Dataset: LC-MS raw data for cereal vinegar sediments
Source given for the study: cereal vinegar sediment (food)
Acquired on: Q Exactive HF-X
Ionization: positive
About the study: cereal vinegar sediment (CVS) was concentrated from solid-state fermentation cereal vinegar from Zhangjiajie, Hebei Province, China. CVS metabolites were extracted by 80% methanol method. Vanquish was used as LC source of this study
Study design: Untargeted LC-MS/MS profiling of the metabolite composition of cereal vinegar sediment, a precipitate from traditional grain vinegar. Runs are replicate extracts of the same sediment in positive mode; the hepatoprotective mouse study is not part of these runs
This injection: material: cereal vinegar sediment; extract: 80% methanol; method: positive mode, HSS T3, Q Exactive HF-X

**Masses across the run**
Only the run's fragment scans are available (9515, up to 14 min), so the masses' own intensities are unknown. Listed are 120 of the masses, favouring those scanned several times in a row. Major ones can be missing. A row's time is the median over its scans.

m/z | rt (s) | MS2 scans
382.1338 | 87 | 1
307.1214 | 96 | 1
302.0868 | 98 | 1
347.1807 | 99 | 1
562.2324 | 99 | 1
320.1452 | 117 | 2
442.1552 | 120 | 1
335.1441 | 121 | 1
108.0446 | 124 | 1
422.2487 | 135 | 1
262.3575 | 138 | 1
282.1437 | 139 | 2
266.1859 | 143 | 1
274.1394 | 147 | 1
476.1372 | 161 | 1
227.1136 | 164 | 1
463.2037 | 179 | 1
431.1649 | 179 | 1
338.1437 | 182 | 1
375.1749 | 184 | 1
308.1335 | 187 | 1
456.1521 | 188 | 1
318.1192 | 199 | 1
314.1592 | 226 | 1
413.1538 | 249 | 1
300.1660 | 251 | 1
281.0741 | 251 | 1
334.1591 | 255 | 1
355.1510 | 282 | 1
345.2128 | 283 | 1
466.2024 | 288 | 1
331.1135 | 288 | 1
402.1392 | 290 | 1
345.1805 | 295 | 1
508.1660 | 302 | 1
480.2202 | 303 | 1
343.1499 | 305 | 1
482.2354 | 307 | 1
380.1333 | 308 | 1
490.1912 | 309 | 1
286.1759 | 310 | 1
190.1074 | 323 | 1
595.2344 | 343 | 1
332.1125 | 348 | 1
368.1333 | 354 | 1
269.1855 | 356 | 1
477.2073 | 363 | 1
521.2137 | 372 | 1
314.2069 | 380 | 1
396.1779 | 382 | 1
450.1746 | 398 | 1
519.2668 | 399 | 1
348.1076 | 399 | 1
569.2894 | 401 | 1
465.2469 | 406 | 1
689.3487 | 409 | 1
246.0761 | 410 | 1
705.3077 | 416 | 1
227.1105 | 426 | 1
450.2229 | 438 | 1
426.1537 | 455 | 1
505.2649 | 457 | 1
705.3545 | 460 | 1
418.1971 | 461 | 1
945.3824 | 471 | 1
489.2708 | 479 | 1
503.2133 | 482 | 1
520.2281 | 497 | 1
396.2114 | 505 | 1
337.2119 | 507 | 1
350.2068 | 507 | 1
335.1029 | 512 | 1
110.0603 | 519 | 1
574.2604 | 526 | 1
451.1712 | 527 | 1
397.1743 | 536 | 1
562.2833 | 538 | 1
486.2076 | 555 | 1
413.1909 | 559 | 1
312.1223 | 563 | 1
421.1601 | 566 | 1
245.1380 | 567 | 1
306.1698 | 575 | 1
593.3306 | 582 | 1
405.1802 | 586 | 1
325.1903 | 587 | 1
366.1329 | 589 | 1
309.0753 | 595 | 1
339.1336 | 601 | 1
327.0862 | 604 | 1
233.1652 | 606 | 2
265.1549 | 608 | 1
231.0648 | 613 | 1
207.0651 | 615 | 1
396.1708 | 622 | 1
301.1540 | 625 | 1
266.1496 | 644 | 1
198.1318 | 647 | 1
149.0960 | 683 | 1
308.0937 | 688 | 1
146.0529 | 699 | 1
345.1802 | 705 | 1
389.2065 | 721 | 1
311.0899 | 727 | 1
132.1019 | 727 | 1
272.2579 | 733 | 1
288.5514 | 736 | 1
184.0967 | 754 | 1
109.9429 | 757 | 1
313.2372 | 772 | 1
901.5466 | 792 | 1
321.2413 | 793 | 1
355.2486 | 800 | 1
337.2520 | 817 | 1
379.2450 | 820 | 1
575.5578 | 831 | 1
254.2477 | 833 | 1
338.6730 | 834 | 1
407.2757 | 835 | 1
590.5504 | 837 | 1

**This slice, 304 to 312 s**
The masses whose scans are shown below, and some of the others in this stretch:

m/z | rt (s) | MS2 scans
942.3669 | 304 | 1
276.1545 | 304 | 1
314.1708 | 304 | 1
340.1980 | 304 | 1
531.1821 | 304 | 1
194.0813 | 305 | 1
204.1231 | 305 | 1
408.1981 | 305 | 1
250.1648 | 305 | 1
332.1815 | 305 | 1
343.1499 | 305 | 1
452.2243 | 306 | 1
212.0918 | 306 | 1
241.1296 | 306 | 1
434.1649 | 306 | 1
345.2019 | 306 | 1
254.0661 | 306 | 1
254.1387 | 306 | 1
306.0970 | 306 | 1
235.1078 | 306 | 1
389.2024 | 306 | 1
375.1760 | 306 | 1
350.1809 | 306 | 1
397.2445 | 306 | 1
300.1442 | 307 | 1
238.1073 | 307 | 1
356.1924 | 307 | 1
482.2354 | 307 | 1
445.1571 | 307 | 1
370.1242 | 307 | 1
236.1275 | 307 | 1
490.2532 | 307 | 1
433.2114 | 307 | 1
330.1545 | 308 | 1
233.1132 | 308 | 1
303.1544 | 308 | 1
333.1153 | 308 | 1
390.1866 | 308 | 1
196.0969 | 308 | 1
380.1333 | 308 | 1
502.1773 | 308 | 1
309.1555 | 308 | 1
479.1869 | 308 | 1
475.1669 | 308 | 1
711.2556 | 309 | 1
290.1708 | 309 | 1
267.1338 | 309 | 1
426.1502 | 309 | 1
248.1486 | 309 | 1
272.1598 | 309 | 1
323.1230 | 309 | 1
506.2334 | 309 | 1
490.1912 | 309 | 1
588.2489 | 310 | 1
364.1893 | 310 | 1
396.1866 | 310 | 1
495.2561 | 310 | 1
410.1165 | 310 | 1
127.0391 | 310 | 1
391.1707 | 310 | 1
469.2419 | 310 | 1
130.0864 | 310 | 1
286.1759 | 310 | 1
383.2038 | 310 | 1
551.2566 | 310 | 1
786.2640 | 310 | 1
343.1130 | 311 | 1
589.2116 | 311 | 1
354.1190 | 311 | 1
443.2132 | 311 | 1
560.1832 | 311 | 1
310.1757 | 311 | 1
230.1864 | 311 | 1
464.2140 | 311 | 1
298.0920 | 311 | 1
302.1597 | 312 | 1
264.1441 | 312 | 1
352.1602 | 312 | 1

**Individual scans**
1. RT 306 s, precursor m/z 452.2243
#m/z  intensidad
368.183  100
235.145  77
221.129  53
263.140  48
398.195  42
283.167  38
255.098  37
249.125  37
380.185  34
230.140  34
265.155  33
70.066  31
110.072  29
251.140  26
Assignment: Precursor loses 3 H2O to 398.195. Low-mass fragments fit 110.072 C5H8N3+, 70.066 C4H8N+.

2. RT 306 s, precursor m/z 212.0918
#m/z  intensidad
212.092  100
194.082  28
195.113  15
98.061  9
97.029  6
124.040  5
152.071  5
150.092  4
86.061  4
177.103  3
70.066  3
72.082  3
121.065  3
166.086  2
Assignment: The ion is C10H14NO4+.
Peak assignments: 70.066 C4H8N+ (C6H6O4 lost); 72.082 C4H10N+ (C6H4O4 lost); 86.061 C4H8NO+ (C6H6O3 lost); 97.029 C5H5O2+ (C5H9NO2 lost); 98.061 C5H8NO+ (C5H6O3 lost); 121.065 C8H9O+ (C2H5NO3 lost); 124.040 C6H6NO2+ (C4H8O2 lost); 150.092 C9H12NO+ (CH2O3 lost); 152.071 C8H10NO2+ (C2H4O2 lost); 166.086 C9H12NO2+ (CH2O2 lost); 194.082 C10H12NO3+ (H2O lost); 212.092 C10H14NO4+ precursor

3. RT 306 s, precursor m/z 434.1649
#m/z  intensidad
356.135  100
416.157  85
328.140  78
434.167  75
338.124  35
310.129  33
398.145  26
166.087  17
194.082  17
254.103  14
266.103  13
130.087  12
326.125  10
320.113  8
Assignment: Level 4: C18H28NO11+.
Peak assignments: 130.087 C6H12NO2+; 166.087 C9H12NO2+; 194.082 C10H12NO3+; 254.103 C12H16NO5+ (C6H12O6 lost); 266.103 C13H16NO5+ (C5H12O6 lost); 310.129 C15H20NO6+ (C3H8O5 lost); 320.113 C16H18NO6+; 326.125 C15H20NO7+ (C3H8O4 lost); 328.140 C15H22NO7+ (C3H6O4 lost); 338.124 C16H20NO7+; 356.135 C16H22NO8+ (C2H6O3 lost); 398.145 C18H24NO9+ (2 H2O lost); 416.157 C18H26NO10+ (H2O lost); 434.167 C18H28NO11+ precursor

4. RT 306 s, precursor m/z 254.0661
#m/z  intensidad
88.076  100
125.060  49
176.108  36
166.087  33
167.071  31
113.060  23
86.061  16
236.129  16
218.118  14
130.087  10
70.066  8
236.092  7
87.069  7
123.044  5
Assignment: Low-mass fragments fit 125.060 C7H9O2+, 123.044 C7H7O2+, 113.060 C6H9O2+, 88.076 C4H10NO+, 86.061 C4H8NO+, 70.066 C4H8N+.

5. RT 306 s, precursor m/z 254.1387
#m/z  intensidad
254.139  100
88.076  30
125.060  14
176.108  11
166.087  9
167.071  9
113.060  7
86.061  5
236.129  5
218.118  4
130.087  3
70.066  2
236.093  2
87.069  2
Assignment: The ion is C13H20NO4+.
Peak assignments: 70.066 C4H8N+ (C9H12O4 lost); 86.061 C4H8NO+ (C9H12O3 lost); 88.076 C4H10NO+ (C9H10O3 lost); 113.060 C6H9O2+ (C7H11NO2 lost); 125.060 C7H9O2+ (C6H11NO2 lost); 130.087 C6H12NO2+ (C7H8O2 lost); 166.087 C9H12NO2+ (C4H8O2 lost); 167.071 C9H11O3+ (C4H9NO lost); 176.108 C11H14NO+ (C2H6O3 lost); 218.118 C13H16NO2+ (2 H2O lost); 236.129 C13H18NO3+ (H2O lost); 254.139 C13H20NO4+ precursor

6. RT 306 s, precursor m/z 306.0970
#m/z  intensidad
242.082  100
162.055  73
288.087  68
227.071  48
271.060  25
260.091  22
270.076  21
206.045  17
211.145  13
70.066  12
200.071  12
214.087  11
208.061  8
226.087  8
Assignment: C15H16NO6+; most likely C15H15NO6 as [M+H]+. No structure assigned.
Peak assignments: 70.066 C4H8N+; 162.055 C9H8NO2+ (C6H8O4 lost); 200.071 C12H10NO2+ (C3H6O4 lost); 206.045 C10H8NO4+ (C5H8O2 lost); 208.061 C10H10NO4+ (C5H6O2 lost); 214.087 C13H12NO2+ (C2H4O4 lost); 226.087 C14H12NO2+ (CH4O4 lost); 227.071 C14H11O3+ (CH5NO3 lost); 242.082 C14H12NO3+ (CH2O2 + H2O lost); 288.087 C15H14NO5+ (H2O lost)

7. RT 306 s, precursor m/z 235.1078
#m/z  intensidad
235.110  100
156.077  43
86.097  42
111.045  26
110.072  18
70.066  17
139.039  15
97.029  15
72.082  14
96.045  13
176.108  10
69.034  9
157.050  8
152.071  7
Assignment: The ion is C12H15N2O3+.
Peak assignments: 69.034 C4H5O+ (C8H10N2O2 lost); 70.066 C4H8N+ (C8H7NO3 lost); 72.082 C4H10N+ (C8H5NO3 lost); 96.045 C5H6NO+ (C7H9NO2 lost); 97.029 C5H5O2+ (C7H10N2O lost); 111.045 C6H7O2+ (C6H8N2O lost); 139.039 C7H7O3+ (C5H8N2 lost); 152.071 C8H10NO2+ (C4H5NO lost); 176.108 C11H14NO+ (CHNO2 lost); 235.110 C12H15N2O3+ precursor

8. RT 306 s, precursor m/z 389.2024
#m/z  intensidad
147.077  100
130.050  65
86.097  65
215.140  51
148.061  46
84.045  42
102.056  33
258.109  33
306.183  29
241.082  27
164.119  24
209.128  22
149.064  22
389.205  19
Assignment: C16H29N4O7+; most likely C16H28N4O7 as [M+H]+. No structure assigned.
Chance of each structure for C16H28N4O7 [M+H]+: Glu-Gln-Leu, CC(C)CC(NC(=O)C(CCC(N)=O)NC(=O)C(N)CCC(=O)O)C(=O)O, p=0.05; Leu-Glu-Gln, CC(C)CC(N)C(=O)NC(CCC(=O)O)C(=O)NC(CCC(N)=O)C(=O)O, p=0.05; other, p=0.90
Peak assignments: 84.045 C4H6NO+; 86.097 C5H12N+; 102.056 C4H8NO2+; 130.050 C5H8NO3+; 147.077 C5H11N2O3+; 148.061 C5H10NO4+; 164.119 C9H14N3+; 215.140 C10H19N2O3+ (C6H10N2O4 lost); 241.082 C10H13N2O5+ (C6H16N2O2 lost); 258.109 C10H16N3O5+ (C6H13NO2 lost); 389.205 C16H29N4O7+ precursor

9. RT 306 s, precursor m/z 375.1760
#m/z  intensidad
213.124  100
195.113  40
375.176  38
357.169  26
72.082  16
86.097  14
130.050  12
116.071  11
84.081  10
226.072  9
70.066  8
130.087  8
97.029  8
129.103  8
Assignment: Ion formula probably C16H27N2O8+.
Peak assignments: 70.066 C4H8N+; 72.082 C4H10N+; 84.081 C5H10N+; 86.097 C5H12N+; 97.029 C5H5O2+; 116.071 C5H10NO2+; 129.103 C6H13N2O+; 130.050 C5H8NO3+; 130.087 C6H12NO2+; 195.113 C10H15N2O2+ (C6H12O6 lost); 213.124 C10H17N2O3+ (C6H10O5 lost); 226.072 C10H12NO5+ (C6H15NO3 lost); 375.176 C16H27N2O8+ precursor

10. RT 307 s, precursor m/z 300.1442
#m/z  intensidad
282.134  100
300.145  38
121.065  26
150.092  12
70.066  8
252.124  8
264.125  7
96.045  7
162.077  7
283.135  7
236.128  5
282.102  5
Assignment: Ion formula probably C14H22NO6+.
Peak assignments: 70.066 C4H8N+; 96.045 C5H6NO+; 121.065 C8H9O+ (C6H13NO5 lost); 150.092 C9H12NO+ (C5H10O5 lost); 162.077 C6H12NO4+ (C8H10O2 lost); 236.128 C13H18NO3+ (CH2O2 + H2O lost); 252.124 C13H18NO4+ (CH4O2 lost); 264.125 C14H18NO4+ (2 H2O lost); 282.134 C14H20NO5+ (H2O lost); 300.145 C14H22NO6+ precursor

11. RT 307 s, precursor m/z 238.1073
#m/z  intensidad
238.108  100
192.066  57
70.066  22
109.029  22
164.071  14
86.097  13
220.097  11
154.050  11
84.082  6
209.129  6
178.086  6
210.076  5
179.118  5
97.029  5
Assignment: The ion is C12H16NO4+.
Peak assignments: 70.066 C4H8N+ (C8H8O4 lost); 84.082 C5H10N+ (C7H6O4 lost); 86.097 C5H12N+ (C7H4O4 lost); 97.029 C5H5O2+ (C7H11NO2 lost); 109.029 C6H5O2+ (C6H11NO2 lost); 154.050 C7H8NO3+ (C5H8O lost); 164.071 C9H10NO2+ (C3H6O2 lost); 178.086 C10H12NO2+ (C2H4O2 lost); 192.066 C10H10NO3+ (C2H6O lost); 210.076 C10H12NO4+ (C2H4 lost); 220.097 C12H14NO3+ (H2O lost); 238.108 C12H16NO4+ precursor

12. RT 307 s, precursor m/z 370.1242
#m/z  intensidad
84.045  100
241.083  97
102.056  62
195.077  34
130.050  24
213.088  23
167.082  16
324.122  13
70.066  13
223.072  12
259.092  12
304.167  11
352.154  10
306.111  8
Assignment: The ion is C15H20N3O8+.
Peak assignments: 70.066 C4H8N+; 84.045 C4H6NO+; 102.056 C4H8NO2+; 130.050 C5H8NO3+; 167.082 C8H11N2O2+; 195.077 C9H11N2O3+ (C6H9NO5 lost); 213.088 C9H13N2O4+ (C6H7NO4 lost); 223.072 C10H11N2O4+ (C5H9NO4 lost); 241.083 C10H13N2O5+ (C5H7NO3 lost); 306.111 C14H16N3O5+ (CH2O2 + H2O lost); 324.122 C14H18N3O6+ (CH2O2 lost)

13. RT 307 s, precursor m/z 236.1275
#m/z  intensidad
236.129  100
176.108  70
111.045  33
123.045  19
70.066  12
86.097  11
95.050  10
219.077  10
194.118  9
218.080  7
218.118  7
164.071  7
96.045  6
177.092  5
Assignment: The ion is C13H18NO3+.
Peak assignments: 70.066 C4H8N+ (C9H10O3 lost); 86.097 C5H12N+ (C8H6O3 lost); 95.050 C6H7O+ (C7H11NO2 lost); 96.045 C5H6NO+ (C8H12O2 lost); 111.045 C6H7O2+ (C7H11NO lost); 123.045 C7H7O2+ (C6H11NO lost); 164.071 C9H10NO2+ (C4H8O lost); 176.108 C11H14NO+ (C2H4O2 lost); 177.092 C11H13O2+ (C2H5NO lost); 194.118 C11H16NO2+ (C2H2O lost); 218.118 C13H16NO2+ (H2O lost); 236.129 C13H18NO3+ precursor

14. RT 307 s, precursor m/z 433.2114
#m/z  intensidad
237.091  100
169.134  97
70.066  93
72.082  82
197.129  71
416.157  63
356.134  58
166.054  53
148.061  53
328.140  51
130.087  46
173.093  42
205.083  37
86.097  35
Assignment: Formula candidates: C18H33N4O6S+ 0.15. Low-mass fragments fit 173.093 C7H13N2O3+, 169.134 C9H17N2O+, 130.087 C6H12NO2+, 86.097 C5H12N+, 72.082 C4H10N+, 70.066 C4H8N+.

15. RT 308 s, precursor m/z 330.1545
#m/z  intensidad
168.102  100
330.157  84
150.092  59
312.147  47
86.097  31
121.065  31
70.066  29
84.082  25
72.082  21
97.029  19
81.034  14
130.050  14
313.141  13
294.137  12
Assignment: The ion is C15H24NO7+.
Peak assignments: 70.066 C4H8N+; 72.082 C4H10N+; 81.034 C5H5O+; 84.082 C5H10N+; 86.097 C5H12N+; 97.029 C5H5O2+; 121.065 C8H9O+; 130.050 C5H8NO3+; 150.092 C9H12NO+ (C6H12O6 lost); 168.102 C9H14NO2+ (C6H10O5 lost); 312.147 C15H22NO6+ (H2O lost); 330.157 C15H24NO7+ precursor

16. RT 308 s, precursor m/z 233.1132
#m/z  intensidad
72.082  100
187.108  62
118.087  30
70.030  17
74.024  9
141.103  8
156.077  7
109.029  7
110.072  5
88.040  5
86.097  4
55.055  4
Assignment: C9H17N2O5+; most likely C9H16N2O5 as [M+H]+. No structure assigned.
Chance of each structure for C9H16N2O5 [M+H]+: CC(C)C(NC(=O)CC(N)C(=O)O)C(=O)O, p=0.46; Aspartyl-Valine, CC(C)C(NC(=O)C(N)CC(=O)O)C(=O)O, p=0.17; other, p=0.37
Peak assignments: 55.055 C4H7+ (C5H10N2O5 lost); 70.030 C3H4NO+ (C6H13NO4 lost); 72.082 C4H10N+ (C5H7NO5 lost); 74.024 C2H4NO2+ (C7H13NO3 lost); 86.097 C5H12N+ (C4H5NO5 lost); 88.040 C3H6NO2+ (C6H11NO3 lost); 109.029 C6H5O2+; 118.087 C5H12NO2+ (C4H5NO3 lost); 141.103 C7H13N2O+ (C2H4O4 lost); 187.108 C8H15N2O3+ (CH2O2 lost)

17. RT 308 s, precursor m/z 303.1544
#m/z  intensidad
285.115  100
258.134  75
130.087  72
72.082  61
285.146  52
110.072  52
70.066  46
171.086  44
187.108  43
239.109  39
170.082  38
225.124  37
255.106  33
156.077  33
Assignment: Precursor loses H2O to 285.146, CH3NO to 258.134. Low-mass fragments fit 170.082 C8H12NO3+, 156.077 C6H10N3O2+, 130.087 C6H12NO2+, 110.072 C5H8N3+, 72.082 C4H10N+, 70.066 C4H8N+.

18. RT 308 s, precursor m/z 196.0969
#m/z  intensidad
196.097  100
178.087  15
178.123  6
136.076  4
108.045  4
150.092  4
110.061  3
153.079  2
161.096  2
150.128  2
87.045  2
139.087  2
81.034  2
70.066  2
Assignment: The ion is C10H14NO3+.
Peak assignments: 70.066 C4H8N+ (C6H6O3 lost); 81.034 C5H5O+ (C5H9NO2 lost); 87.045 C4H7O2+ (C6H7NO lost); 108.045 C6H6NO+ (C4H8O2 lost); 110.061 C6H8NO+ (C4H6O2 lost); 136.076 C8H10NO+ (C2H4O2 lost); 150.092 C9H12NO+ (CH2O2 lost); 153.079 C8H11NO2+•; 178.087 C10H12NO2+ (H2O lost); 196.097 C10H14NO3+ precursor

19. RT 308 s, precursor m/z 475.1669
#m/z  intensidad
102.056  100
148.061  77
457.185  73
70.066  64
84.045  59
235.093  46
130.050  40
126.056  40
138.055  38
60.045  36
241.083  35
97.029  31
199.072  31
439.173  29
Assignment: Ion formula probably C18H27N4O11+.
Peak assignments: 60.045 C2H6NO+; 70.066 C4H8N+; 84.045 C4H6NO+; 97.029 C5H5O2+; 102.056 C4H8NO2+; 126.056 C6H8NO2+; 130.050 C5H8NO3+; 138.055 C7H8NO2+; 148.061 C5H10NO4+; 199.072 C8H11N2O4+; 235.093 C8H15N2O6+; 241.083 C10H13N2O5+

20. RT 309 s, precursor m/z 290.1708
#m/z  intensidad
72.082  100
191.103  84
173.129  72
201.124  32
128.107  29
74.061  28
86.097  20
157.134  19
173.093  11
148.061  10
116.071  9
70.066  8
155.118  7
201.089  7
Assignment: [M+H]+ of C12H23N3O5; a weak lead is Val-Thr-Ala, CC(NC(=O)C(NC(=O)C(N)C(C)C)C(C)O)C(=O)O or something close to it.
Chance of each structure for C12H23N3O5 [M+H]+: Val-Thr-Ala, CC(NC(=O)C(NC(=O)C(N)C(C)C)C(C)O)C(=O)O, p=0.41; other, p=0.59
Peak assignments: 70.066 C4H8N+; 72.082 C4H10N+; 74.061 C3H8NO+; 86.097 C5H12N+; 116.071 C5H10NO2+ (C7H14N2O3 lost); 128.107 C7H14NO+ (C5H10N2O4 lost); 148.061 C5H10NO4+ (C7H14N2O lost); 155.118 C8H15N2O+ (C4H9NO4 lost); 157.134 C8H17N2O+ (C4H7NO4 lost); 173.093 C7H13N2O3+ (C5H11NO2 lost); 173.129 C8H17N2O2+ (C4H7NO3 lost); 191.103 C7H15N2O4+ (C5H9NO lost); 201.089 C8H13N2O4+ (C4H11NO lost); 201.124 C9H17N2O3+ (C3H7NO2 lost)

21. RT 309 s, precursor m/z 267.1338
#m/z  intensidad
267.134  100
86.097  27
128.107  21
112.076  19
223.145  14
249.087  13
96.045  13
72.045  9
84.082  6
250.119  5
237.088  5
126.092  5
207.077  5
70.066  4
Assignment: Ion formula probably C13H19N2O4+.
Peak assignments: 70.066 C4H8N+ (C9H11NO4 lost); 72.045 C3H6NO+ (C10H13NO3 lost); 84.082 C5H10N+ (C8H9NO4 lost); 86.097 C5H12N+ (C8H7NO4 lost); 96.045 C5H6NO+ (C8H13NO3 lost); 112.076 C6H10NO+ (C7H9NO3 lost); 126.092 C7H12NO+ (C6H7NO3 lost); 128.107 C7H14NO+ (C6H5NO3 lost); 207.077 C10H11N2O3+ (C3H8O lost); 223.145 C12H19N2O2+ (CO2 lost); 237.088 C11H13N2O4+ (C2H6 lost); 267.134 C13H19N2O4+ precursor

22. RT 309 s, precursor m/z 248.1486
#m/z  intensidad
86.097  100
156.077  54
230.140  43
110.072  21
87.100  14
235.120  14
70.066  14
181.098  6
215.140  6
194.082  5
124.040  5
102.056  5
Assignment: Ion formula probably C11H22NO5+. Another ion of the same compound would help confirm this.
Peak assignments: 70.066 C4H8N+ (C7H14O5 lost); 86.097 C5H12N+ (C6H10O5 lost); 102.056 C4H8NO2+ (C7H14O3 lost); 124.040 C6H6NO2+; 230.140 C11H20NO4+ (H2O lost)

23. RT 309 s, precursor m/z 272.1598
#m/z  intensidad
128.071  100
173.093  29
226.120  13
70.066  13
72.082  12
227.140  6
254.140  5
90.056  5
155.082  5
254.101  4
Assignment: Comes out with scan 20, and the two masses fit one molecule, C12H23N3O5, as [M+H]+ there and [M+H-H2O]+ here. The ion is then C12H22N3O4+.
Peak assignments: 70.066 C4H8N+; 72.082 C4H10N+; 90.056 C3H8NO2+ (C9H14N2O2 lost); 128.071 C6H10NO2+ (C6H12N2O2 lost); 155.082 C7H11N2O2+ (C5H11NO2 lost); 173.093 C7H13N2O3+ (C5H9NO lost); 226.120 C10H16N3O3+ (C2H6O lost); 227.140 C11H19N2O3+ (CH3NO lost)

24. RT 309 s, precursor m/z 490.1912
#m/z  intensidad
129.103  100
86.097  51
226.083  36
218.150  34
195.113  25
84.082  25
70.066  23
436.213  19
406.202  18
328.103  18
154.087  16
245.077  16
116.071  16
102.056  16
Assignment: Low-mass fragments fit 154.087 C8H12NO2+, 129.103 C6H13N2O+, 116.071 C5H10NO2+, 102.056 C4H8NO2+, 86.097 C5H12N+, 84.082 C5H10N+, 70.066 C4H8N+.

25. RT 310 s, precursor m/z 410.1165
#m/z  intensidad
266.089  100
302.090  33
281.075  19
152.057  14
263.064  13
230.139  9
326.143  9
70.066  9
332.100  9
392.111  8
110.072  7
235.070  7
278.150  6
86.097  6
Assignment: C15H21N3NaO9+; most likely C15H21N3O9 as [M+Na]+. No structure assigned. Another ion of the same compound would help confirm this.
Peak assignments: 70.066 C4H8N+; 86.097 C5H12N+; 110.072 C5H8N3+; 230.139 C11H20NO4+ (C4HN2NaO5 lost); 235.070 C9H12N2NaO4+ (C6H9NO5 lost); 263.064 C10H12N2NaO5+ (C5H9NO4 lost); 266.089 C9H16NO8+ (C6H5N2NaO lost); 281.075 C10H14N2NaO6+ (C5H7NO3 lost); 302.090 C13H15N2NaO5+•; 332.100 C13H18NO9+ (C2H3N2Na lost)

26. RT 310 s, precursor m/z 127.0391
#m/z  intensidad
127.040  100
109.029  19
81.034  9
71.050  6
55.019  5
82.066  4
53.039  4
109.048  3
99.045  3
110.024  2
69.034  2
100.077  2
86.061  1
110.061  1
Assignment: The ion is C6H7O3+.
Peak assignments: 53.039 C4H5+ (C2H2O3 lost); 55.019 C3H3O+ (C3H4O2 lost); 69.034 C4H5O+ (C2H2O2 lost); 71.050 C4H7O+ (C2O2 lost); 81.034 C5H5O+ (CH2O2 lost); 99.045 C5H7O2+ (CO lost); 109.029 C6H5O2+ (H2O lost); 127.040 C6H7O3+ precursor

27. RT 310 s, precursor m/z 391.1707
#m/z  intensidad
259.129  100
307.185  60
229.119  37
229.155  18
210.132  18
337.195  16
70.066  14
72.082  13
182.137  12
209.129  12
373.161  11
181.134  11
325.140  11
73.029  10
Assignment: C16H27N2O9+; most likely C16H26N2O9 as [M+H]+. No structure assigned.
Peak assignments: 70.066 C4H8N+; 72.082 C4H10N+; 73.029 C3H5O2+; 181.134 C10H17N2O+; 209.129 C11H17N2O2+ (C5H10O7 lost); 229.119 C10H17N2O4+ (C6H10O5 lost); 229.155 C11H21N2O3+ (C5H6O6 lost); 259.129 C11H19N2O5+ (C5H8O4 lost); 325.140 C15H21N2O6+; 373.161 C16H25N2O8+ (H2O lost)

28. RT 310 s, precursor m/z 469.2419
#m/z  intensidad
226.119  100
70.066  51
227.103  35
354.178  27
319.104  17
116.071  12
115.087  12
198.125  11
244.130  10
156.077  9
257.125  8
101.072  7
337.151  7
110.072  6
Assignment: C20H33N6O7+; most likely C20H32N6O7 as [M+H]+. No structure assigned. Class: Polypeptides.
Chance of each structure for C20H32N6O7 [M+H]+: NC(=O)CCC(NC(=O)C1CCCN1)C(=O)NC(CCC(N)=O)C(=O)N1CCCC1C(=O)O (in silico), p=0.16; other, p=0.84
Peak assignments: 70.066 C4H8N+; 101.072 C4H9N2O+; 110.072 C5H8N3+; 115.087 C5H11N2O+; 116.071 C5H10NO2+; 156.077 C6H10N3O2+; 198.125 C9H16N3O2+; 226.119 C10H16N3O3+; 227.103 C10H15N2O4+; 244.130 C10H18N3O4+; 257.125 C10H17N4O4+; 337.151 C15H21N4O5+ (C5H12N2O2 lost); 354.178 C15H24N5O5+ (C5H9NO2 lost)

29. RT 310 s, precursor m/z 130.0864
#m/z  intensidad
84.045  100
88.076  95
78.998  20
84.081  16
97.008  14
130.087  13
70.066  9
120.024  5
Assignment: The ion is C6H12NO2+.
Peak assignments: 70.066 C4H8N+ (C2H4O2 lost); 84.045 C4H6NO+ (C2H6O lost); 84.081 C5H10N+ (CH2O2 lost); 88.076 C4H10NO+ (C2H2O lost); 130.087 C6H12NO2+ precursor

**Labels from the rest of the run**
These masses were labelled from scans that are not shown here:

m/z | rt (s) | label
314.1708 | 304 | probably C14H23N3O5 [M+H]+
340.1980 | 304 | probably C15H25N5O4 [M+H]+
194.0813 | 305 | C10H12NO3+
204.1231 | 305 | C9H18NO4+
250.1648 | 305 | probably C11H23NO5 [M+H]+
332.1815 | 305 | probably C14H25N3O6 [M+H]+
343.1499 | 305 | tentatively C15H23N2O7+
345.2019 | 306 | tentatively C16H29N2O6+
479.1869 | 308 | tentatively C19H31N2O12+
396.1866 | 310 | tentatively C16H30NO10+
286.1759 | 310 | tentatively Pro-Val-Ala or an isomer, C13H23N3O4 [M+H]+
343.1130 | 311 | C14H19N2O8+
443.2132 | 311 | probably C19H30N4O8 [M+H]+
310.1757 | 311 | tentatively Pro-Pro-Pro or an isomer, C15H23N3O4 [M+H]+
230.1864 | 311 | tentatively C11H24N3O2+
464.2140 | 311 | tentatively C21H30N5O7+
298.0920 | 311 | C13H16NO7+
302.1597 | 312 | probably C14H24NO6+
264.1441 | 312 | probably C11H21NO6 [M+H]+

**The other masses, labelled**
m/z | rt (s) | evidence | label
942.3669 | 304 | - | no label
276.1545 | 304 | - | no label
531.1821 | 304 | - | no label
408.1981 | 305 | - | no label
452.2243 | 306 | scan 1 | no label
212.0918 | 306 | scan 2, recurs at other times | C10H14NO4+ (perhaps background, or a peak's tail)
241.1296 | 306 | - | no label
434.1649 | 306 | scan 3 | C18H28NO11+
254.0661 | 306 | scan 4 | no label
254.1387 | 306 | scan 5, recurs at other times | C13H20NO4+ (perhaps background, or a peak's tail)
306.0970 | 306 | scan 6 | probably C15H15NO6 [M+H]+
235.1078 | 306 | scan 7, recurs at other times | C12H15N2O3+ (perhaps background, or a peak's tail)
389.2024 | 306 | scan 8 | probably C16H28N4O7 [M+H]+
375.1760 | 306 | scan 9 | tentatively C16H27N2O8+
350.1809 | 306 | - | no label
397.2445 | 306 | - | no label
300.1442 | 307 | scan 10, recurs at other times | tentatively C14H22NO6+ (perhaps background, or a peak's tail)
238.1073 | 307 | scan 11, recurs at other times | C12H16NO4+ (perhaps background, or a peak's tail)
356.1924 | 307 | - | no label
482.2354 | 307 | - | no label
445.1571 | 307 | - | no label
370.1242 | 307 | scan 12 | C15H20N3O8+
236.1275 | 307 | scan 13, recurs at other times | C13H18NO3+ (perhaps background, or a peak's tail)
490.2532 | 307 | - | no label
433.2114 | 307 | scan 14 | no label
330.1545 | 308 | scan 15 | C15H24NO7+
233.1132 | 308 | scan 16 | probably C9H16N2O5 [M+H]+
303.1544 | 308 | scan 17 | no label
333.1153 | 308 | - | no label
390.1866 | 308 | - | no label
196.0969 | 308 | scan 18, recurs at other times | C10H14NO3+ (perhaps background, or a peak's tail)
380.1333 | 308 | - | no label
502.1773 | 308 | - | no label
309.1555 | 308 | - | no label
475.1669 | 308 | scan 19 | tentatively C18H27N4O11+
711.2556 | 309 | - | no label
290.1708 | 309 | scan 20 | tentatively Val-Thr-Ala or an isomer, C12H23N3O5 [M+H]+
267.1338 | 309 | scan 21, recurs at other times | tentatively C13H19N2O4+ (perhaps background, or a peak's tail)
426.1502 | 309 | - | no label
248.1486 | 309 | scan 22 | tentatively C11H22NO5+
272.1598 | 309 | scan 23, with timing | probably [M+H-H2O]+ of the molecule that gives 290.1708 (tentatively Val-Thr-Ala or an isomer)
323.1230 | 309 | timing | probably [M+NH4]+ of the molecule that gives 306.0970 (C15H15NO6)
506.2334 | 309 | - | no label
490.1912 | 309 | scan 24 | no label
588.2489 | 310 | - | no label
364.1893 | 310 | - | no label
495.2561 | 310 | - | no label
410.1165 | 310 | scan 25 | probably C15H21N3O9 [M+Na]+
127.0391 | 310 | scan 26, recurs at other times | C6H7O3+ (perhaps background, or a peak's tail)
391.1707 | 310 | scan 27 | probably C16H26N2O9 [M+H]+
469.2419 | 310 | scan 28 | probably C20H32N6O7 [M+H]+
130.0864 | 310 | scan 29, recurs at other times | C6H12NO2+ (perhaps background, or a peak's tail)
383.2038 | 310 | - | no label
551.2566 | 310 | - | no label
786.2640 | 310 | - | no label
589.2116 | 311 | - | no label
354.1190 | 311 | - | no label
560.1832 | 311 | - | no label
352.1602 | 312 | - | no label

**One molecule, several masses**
- At 306 s, 2 masses probably come from one molecule, C15H15NO6: 306.0970 [M+H]+ and 323.1230 [M+NH4]+.
- At 309 s, 2 masses probably come from one molecule, tentatively Val-Thr-Ala or an isomer (C12H23N3O5): 290.1708 [M+H]+ and 272.1598 [M+H-H2O]+.